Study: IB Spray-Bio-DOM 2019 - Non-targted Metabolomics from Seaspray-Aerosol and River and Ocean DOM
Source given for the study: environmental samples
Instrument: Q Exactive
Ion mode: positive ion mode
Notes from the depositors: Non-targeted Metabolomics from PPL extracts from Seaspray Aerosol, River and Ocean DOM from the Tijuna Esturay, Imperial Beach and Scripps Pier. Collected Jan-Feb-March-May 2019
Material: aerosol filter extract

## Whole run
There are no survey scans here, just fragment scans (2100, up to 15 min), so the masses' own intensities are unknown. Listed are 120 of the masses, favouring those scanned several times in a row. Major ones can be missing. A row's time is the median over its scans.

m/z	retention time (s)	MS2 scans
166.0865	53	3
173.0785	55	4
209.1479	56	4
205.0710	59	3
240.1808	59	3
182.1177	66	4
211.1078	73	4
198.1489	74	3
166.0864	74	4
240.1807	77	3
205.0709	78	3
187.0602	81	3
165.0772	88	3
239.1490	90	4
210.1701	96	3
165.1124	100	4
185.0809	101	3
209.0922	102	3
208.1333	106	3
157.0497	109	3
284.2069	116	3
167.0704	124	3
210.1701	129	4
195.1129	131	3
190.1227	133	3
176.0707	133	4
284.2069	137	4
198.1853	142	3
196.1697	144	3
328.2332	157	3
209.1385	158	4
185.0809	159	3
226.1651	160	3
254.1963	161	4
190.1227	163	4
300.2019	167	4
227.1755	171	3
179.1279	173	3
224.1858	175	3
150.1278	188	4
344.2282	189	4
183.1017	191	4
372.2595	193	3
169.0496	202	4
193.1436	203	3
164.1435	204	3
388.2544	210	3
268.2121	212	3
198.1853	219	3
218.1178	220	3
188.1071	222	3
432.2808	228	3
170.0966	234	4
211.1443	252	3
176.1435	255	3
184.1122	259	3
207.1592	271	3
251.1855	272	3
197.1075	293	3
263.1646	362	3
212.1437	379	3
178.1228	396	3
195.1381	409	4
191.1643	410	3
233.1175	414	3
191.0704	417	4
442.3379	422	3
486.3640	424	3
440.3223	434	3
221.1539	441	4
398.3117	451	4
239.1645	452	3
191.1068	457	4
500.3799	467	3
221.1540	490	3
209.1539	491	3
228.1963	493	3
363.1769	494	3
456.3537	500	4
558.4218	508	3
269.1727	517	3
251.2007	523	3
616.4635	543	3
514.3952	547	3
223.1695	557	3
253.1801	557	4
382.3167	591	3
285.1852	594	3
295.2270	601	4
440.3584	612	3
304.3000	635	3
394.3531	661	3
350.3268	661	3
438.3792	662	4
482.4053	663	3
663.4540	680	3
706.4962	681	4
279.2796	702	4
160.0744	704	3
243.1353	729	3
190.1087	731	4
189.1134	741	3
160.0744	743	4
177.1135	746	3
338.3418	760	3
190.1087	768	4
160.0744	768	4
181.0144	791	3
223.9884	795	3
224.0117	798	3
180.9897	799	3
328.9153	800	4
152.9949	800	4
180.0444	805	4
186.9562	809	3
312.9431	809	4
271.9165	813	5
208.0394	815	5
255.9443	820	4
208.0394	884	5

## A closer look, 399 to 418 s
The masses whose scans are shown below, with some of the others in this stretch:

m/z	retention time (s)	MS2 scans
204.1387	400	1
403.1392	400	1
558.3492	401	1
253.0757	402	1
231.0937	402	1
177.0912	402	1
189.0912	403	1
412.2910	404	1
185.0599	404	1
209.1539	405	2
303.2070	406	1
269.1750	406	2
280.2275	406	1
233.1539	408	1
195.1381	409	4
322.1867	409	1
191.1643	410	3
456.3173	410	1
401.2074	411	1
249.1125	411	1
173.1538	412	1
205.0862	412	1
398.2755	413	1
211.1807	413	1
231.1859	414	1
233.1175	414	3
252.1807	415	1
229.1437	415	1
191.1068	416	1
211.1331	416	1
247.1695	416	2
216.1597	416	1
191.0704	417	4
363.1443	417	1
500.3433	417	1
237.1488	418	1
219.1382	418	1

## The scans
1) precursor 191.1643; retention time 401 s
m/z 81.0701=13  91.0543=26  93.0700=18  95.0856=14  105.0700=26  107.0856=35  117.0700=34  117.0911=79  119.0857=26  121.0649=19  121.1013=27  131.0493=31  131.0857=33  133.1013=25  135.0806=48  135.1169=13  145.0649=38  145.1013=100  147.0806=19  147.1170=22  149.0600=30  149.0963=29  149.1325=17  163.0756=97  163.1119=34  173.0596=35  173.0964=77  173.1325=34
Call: Likely formula C10H22O3 ([M+H]+, ion C10H23O3+).

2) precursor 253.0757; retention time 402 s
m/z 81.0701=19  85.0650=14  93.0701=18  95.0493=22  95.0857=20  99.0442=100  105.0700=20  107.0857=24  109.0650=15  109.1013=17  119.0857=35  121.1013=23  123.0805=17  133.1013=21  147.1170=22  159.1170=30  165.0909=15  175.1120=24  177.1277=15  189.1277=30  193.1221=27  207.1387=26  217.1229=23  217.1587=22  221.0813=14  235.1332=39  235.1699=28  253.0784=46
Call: Ion formula probably C14H15NaOP+. Another ion of the same compound would help confirm this.

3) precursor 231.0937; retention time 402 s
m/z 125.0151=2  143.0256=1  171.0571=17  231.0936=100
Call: Ion formula probably C14H16OP+.

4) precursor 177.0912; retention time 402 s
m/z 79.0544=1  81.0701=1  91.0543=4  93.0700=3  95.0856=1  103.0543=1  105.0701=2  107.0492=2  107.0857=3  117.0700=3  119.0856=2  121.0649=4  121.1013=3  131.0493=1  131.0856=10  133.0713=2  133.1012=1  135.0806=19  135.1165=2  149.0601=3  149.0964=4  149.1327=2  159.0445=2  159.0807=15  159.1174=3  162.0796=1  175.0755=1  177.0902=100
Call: Ion formula C11H13O2+; adduct and structure open. Estimated probability 1.00.
Assigned peaks:
  177.0902 = C11H13O2+ precursor
  159.0807 = C11H11O+ (H2O lost)
  149.0964 = C10H13O+ (CO lost)
  149.0601 = C9H9O2+ (C2H4 lost)
  135.0806 = C9H11O+ (C2H2O lost)
  133.1012 = C10H13+ (CO2 lost)
  131.0856 = C10H11+ (CH2O2 lost)
  131.0493 = C9H7O+ (C2H6O lost)
  121.0649 = C8H9O+ (C3H4O lost)
  119.0856 = C9H11+ (C2H2O2 lost)
  117.0700 = C9H9+ (C2H4O2 lost)
  107.0857 = C8H11+ (C3H2O2 lost)
  107.0492 = C7H7O+ (C4H6O lost)
  105.0701 = C8H9+ (C3H4O2 lost)
  103.0543 = C8H7+ (C3H6O2 lost)
  95.0856 = C7H11+ (C4H2O2 lost)
  93.0700 = C7H9+ (C4H4O2 lost)
  91.0543 = C7H7+ (C4H6O2 lost)
  81.0701 = C6H9+ (C5H4O2 lost)
  79.0544 = C6H7+ (C5H6O2 lost)

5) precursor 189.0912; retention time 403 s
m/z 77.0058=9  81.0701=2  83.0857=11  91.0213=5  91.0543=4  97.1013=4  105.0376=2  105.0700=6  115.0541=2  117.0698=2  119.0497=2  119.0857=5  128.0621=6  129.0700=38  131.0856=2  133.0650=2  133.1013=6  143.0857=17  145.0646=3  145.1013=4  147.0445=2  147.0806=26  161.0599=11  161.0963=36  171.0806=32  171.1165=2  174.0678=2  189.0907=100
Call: Ion formula C12H13O2+; adduct and structure open. Estimated probability 1.00.
Assigned peaks:
  189.0907 = C12H13O2+ precursor
  171.0806 = C12H11O+ (H2O lost)
  161.0963 = C11H13O+ (CO lost)
  161.0599 = C10H9O2+ (C2H4 lost)
  147.0806 = C10H11O+ (C2H2O lost)
  147.0445 = C9H7O2+ (C3H6 lost)
  145.1013 = C11H13+ (CO2 lost)
  145.0646 = C10H9O+ (C2H4O lost)
  143.0857 = C11H11+ (CH2O2 lost)
  133.1013 = C10H13+ (C2O2 lost)
  133.0650 = C9H9O+ (C3H4O lost)
  131.0856 = C10H11+ (C2H2O2 lost)
  129.0700 = C10H9+ (C2H4O2 lost)
  128.0621 = C10H8+•
  119.0857 = C9H11+ (C3H2O2 lost)
  119.0497 = C8H7O+ (C4H6O lost)
  117.0698 = C9H9+ (C3H4O2 lost)
  115.0541 = C9H7+ (C3H6O2 lost)
  105.0700 = C8H9+ (C4H4O2 lost)
  91.0543 = C7H7+ (C5H6O2 lost)
  81.0701 = C6H9+

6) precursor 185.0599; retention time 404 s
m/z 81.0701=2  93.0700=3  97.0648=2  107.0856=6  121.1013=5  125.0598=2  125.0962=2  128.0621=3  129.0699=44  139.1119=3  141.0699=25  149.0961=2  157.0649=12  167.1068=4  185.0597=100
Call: Likely formula C12H8O2 ([M+H]+, ion C12H9O2+). Estimated probability 0.93.
Assigned peaks:
  185.0597 = C12H9O2+ precursor
  157.0649 = C11H9O+ (CO lost)
  141.0699 = C11H9+ (CO2 lost)
  129.0699 = C10H9+ (C2O2 lost)

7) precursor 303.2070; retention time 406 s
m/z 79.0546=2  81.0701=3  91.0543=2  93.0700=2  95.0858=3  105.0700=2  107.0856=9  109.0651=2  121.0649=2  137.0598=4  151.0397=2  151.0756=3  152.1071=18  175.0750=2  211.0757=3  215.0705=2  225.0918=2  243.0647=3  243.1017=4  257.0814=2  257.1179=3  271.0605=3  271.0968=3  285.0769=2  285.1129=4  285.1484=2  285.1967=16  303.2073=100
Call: Ion formula probably C18H27N2O2+. Estimated probability 0.79.
Assigned peaks:
  303.2073 = C18H27N2O2+ precursor
  285.1967 = C18H25N2O+ (H2O lost)
  175.0750 = C11H11O2+
  152.1071 = C9H14NO+
  151.0756 = C9H11O2+
  137.0598 = C8H9O2+
  121.0649 = C8H9O+
  109.0651 = C7H9O+
  107.0856 = C8H11+
  105.0700 = C8H9+
  95.0858 = C7H11+
  93.0700 = C7H9+
  91.0543 = C7H7+
  81.0701 = C6H9+
  79.0546 = C6H7+

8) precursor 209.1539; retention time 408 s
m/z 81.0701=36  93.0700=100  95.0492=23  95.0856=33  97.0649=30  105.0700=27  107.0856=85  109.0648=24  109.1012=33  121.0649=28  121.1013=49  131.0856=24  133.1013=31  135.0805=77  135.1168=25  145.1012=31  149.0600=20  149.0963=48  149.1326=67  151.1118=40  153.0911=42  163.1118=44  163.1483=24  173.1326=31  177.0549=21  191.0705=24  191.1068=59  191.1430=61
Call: Mass differences fit H2O to 191.1430, C2H6O to 163.1118, C4H8 to 153.0911, C2H4O2 to 149.1326. Low-mass fragments fit 163.1483 C12H19+, 163.1118 C11H15O+, 153.0911 C9H13O2+, 151.1118 C10H15O+, 149.1326 C11H17+, 149.0963 C10H13O+, 135.1168 C10H15+, 135.0805 C9H11O+, 133.1013 C10H13+, 121.0649 C8H9O+, 109.1012 C8H13+, 109.0648 C7H9O+, 107.0856 C8H11+, 105.0700 C8H9+, 97.0649 C6H9O+, 95.0856 C7H11+, 95.0492 C6H7O+, 93.0700 C7H9+, 81.0701 C6H9+.

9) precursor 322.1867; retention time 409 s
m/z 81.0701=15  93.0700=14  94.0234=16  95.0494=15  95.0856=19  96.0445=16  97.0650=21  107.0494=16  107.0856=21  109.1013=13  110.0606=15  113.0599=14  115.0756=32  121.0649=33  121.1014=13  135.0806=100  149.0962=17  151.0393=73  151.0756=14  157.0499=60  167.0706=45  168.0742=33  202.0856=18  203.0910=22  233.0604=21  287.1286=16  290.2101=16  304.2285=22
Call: Low-mass fragments fit 121.0649 C8H9O+, 115.0756 C6H11O2+, 113.0599 C6H9O2+, 110.0606 C6H8NO+, 109.1013 C8H13+, 107.0856 C8H11+, 107.0494 C7H7O+, 97.0650 C6H9O+, 96.0445 C5H6NO+, 95.0856 C7H11+, 95.0494 C6H7O+, 93.0700 C7H9+, 81.0701 C6H9+.

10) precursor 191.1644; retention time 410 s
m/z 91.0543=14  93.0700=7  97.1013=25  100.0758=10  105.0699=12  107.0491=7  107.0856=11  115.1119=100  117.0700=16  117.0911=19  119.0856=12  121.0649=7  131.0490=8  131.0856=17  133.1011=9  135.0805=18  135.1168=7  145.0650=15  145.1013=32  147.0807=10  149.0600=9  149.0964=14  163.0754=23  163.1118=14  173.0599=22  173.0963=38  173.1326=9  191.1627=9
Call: Ion formula probably C10H23O3+.

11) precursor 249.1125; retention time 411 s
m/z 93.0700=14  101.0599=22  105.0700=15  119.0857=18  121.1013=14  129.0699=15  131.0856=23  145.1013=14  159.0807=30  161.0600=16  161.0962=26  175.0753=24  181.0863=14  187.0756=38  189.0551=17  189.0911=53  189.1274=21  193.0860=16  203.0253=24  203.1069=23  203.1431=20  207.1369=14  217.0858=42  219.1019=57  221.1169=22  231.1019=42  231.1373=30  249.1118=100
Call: Ion formula C14H17O4+; adduct and structure open. Estimated probability 0.99.
Assigned peaks:
  249.1118 = C14H17O4+ precursor
  231.1019 = C14H15O3+ (H2O lost)
  221.1169 = C13H17O3+ (CO lost)
  219.1019 = C13H15O3+ (CH2O lost)
  217.0858 = C13H13O3+ (CH4O lost)
  203.1069 = C13H15O2+ (CH2O2 lost)
  193.0860 = C11H13O3+ (C3H4O lost)
  189.0911 = C12H13O2+ (C2H4O2 lost)
  189.0551 = C11H9O3+ (C3H8O lost)
  187.0756 = C12H11O2+ (C2H6O2 lost)
  181.0863 = C10H13O3+ (C4H4O lost)
  175.0753 = C11H11O2+ (C3H6O2 lost)
  161.0962 = C11H13O+ (C3H4O3 lost)
  161.0600 = C10H9O2+ (C4H8O2 lost)
  159.0807 = C11H11O+ (C3H6O3 lost)
  145.1013 = C11H13+
  131.0856 = C10H11+
  129.0699 = C10H9+
  119.0857 = C9H11+
  105.0700 = C8H9+
  101.0599 = C5H9O2+
  93.0700 = C7H9+

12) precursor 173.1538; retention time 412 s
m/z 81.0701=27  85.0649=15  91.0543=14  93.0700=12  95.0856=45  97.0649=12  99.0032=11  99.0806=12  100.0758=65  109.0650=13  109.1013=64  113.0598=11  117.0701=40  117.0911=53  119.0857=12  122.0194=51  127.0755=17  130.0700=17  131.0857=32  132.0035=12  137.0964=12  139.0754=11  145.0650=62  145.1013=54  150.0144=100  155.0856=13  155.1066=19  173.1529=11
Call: Likely formula C10H20O2 ([M+H]+, ion C10H21O2+).

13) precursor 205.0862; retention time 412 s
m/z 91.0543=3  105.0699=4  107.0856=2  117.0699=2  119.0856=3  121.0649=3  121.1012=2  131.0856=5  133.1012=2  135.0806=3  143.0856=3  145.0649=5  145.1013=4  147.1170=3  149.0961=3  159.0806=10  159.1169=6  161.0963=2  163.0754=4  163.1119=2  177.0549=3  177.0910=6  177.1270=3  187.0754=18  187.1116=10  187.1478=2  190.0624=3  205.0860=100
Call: Ion formula C12H13O3+; adduct and structure open. Estimated probability 0.99.
Assigned peaks:
  205.0860 = C12H13O3+ precursor
  190.0624 = C11H10O3+•
  187.0754 = C12H11O2+ (H2O lost)
  177.0910 = C11H13O2+ (CO lost)
  177.0549 = C10H9O3+ (C2H4 lost)
  163.0754 = C10H11O2+ (C2H2O lost)
  161.0963 = C11H13O+ (CO2 lost)
  159.0806 = C11H11O+ (CH2O2 lost)
  149.0961 = C10H13O+ (C2O2 lost)
  145.0649 = C10H9O+ (C2H4O2 lost)
  143.0856 = C11H11+ (CH2O3 lost)
  135.0806 = C9H11O+ (C3H2O2 lost)
  133.1012 = C10H13+ (C2O3 lost)
  131.0856 = C10H11+ (C2H2O3 lost)
  121.0649 = C8H9O+ (C4H4O2 lost)
  119.0856 = C9H11+ (C3H2O3 lost)
  117.0699 = C9H9+ (C3H4O3 lost)
  107.0856 = C8H11+ (C4H2O3 lost)
  105.0699 = C8H9+
  91.0543 = C7H7+

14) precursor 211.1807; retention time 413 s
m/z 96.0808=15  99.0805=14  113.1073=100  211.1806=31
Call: Likely formula C12H22N2O ([M+H]+, ion C12H23N2O+). Estimated probability 0.92.
Ranked candidates for C12H22N2O [M+H]+:
  N-(5-cyanopentyl)hexanamide, CCCCCC(=O)NCCCCCC#N, p=0.34
  CC(C)(C)CC(=O)N1CCC2CNCC21, p=0.04
  N-(cyclohexylideneamino)hexanamide, CCCCCC(=O)NN=C1CCCCC1, p=0.04
  none of these, p=0.58
Assigned peaks:
  211.1806 = C12H23N2O+ precursor
  113.1073 = C6H13N2+ (C6H10O lost)
  99.0805 = C6H11O+
  96.0808 = C6H10N+

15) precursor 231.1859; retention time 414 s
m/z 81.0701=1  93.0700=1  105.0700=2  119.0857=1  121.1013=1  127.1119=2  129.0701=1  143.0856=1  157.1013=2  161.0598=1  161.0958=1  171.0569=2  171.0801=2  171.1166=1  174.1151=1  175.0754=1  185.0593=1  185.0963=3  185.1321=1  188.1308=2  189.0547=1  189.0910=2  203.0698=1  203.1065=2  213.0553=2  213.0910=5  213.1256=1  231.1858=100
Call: Low-mass fragments fit 171.1166 C13H15+, 157.1013 C12H13+, 143.0856 C11H11+, 129.0701 C10H9+, 119.0857 C9H11+, 105.0700 C8H9+, 93.0700 C7H9+, 81.0701 C6H9+.

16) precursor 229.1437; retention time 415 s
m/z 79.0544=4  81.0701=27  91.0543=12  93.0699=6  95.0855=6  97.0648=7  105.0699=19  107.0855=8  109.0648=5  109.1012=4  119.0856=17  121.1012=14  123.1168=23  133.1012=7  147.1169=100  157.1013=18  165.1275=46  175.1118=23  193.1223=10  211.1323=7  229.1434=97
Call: Level 3: C12H20O4 | [M+H]+ | FA 12:2;O2 or isomer. Compound class: fatty acid.
Assigned peaks:
  229.1434 = C12H21O4+ precursor
  193.1223 = C12H17O2+ (2 H2O lost)
  175.1118 = C12H15O+ (3 H2O lost)
  165.1275 = C11H17O+ (CH2O2 + H2O lost)
  157.1013 = C12H13+
  147.1169 = C11H15+
  133.1012 = C10H13+
  123.1168 = C9H15+
  119.0856 = C9H11+
  109.1012 = C8H13+
  109.0648 = C7H9O+
  107.0855 = C8H11+
  105.0699 = C8H9+
  97.0648 = C6H9O+
  95.0855 = C7H11+
  93.0699 = C7H9+
  91.0543 = C7H7+
  81.0701 = C6H9+
  79.0544 = C6H7+

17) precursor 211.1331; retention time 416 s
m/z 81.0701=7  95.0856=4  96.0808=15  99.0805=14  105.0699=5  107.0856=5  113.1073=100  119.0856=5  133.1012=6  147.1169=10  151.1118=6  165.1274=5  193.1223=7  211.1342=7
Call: Ion formula C12H19O3+; adduct and structure open. Much of the strong signal is not assigned to this ion.

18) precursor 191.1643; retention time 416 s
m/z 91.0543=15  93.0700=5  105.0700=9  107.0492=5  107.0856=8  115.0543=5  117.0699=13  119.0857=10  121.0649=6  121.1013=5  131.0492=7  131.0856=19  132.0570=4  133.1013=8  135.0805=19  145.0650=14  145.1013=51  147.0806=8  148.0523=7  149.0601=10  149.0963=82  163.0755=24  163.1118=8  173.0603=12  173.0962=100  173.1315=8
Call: Likely formula C10H22O3 ([M+H]+, ion C10H23O3+).

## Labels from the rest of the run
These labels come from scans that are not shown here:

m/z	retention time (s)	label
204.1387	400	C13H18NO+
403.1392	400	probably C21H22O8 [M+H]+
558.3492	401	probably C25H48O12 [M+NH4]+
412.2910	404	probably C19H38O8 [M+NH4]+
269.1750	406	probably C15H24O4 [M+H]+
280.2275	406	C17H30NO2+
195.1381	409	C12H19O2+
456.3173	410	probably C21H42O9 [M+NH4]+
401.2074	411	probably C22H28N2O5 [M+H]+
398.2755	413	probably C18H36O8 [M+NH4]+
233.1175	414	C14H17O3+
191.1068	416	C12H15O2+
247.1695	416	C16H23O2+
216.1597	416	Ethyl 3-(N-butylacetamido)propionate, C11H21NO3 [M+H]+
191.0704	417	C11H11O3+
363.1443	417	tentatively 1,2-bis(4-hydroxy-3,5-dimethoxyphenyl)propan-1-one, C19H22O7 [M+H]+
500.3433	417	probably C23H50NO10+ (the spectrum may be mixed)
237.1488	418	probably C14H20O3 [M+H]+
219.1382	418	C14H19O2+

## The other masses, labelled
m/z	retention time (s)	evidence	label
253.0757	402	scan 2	tentatively C14H15NaOP+
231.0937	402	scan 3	tentatively C14H16OP+
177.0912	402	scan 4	C11H13O2+
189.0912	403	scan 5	C12H13O2+
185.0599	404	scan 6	probably C12H8O2 [M+H]+
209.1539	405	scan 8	not assigned
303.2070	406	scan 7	tentatively C18H27N2O2+
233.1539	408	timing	probably [M+H-2H2O]+ of the molecule that gives 269.1750 (C15H24O4)
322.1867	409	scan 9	not assigned
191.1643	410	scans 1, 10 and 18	probably C10H22O3 [M+H]+
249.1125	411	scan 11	C14H17O4+
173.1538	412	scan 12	probably C10H20O2 [M+H]+
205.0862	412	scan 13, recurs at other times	C12H13O3+ (perhaps background, or a peak's tail)
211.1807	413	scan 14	probably C12H22N2O [M+H]+
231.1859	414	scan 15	not assigned
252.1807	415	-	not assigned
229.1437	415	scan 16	tentatively FA 12:2;O2 or an isomer, C12H20O4 [M+H]+
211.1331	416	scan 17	probably C12H19O3+ (the spectrum may be mixed)

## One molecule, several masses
- At 406 s, 2 masses probably come from one molecule, C15H24O4: 269.1750 [M+H]+ and 233.1539 [M+H-2H2O]+.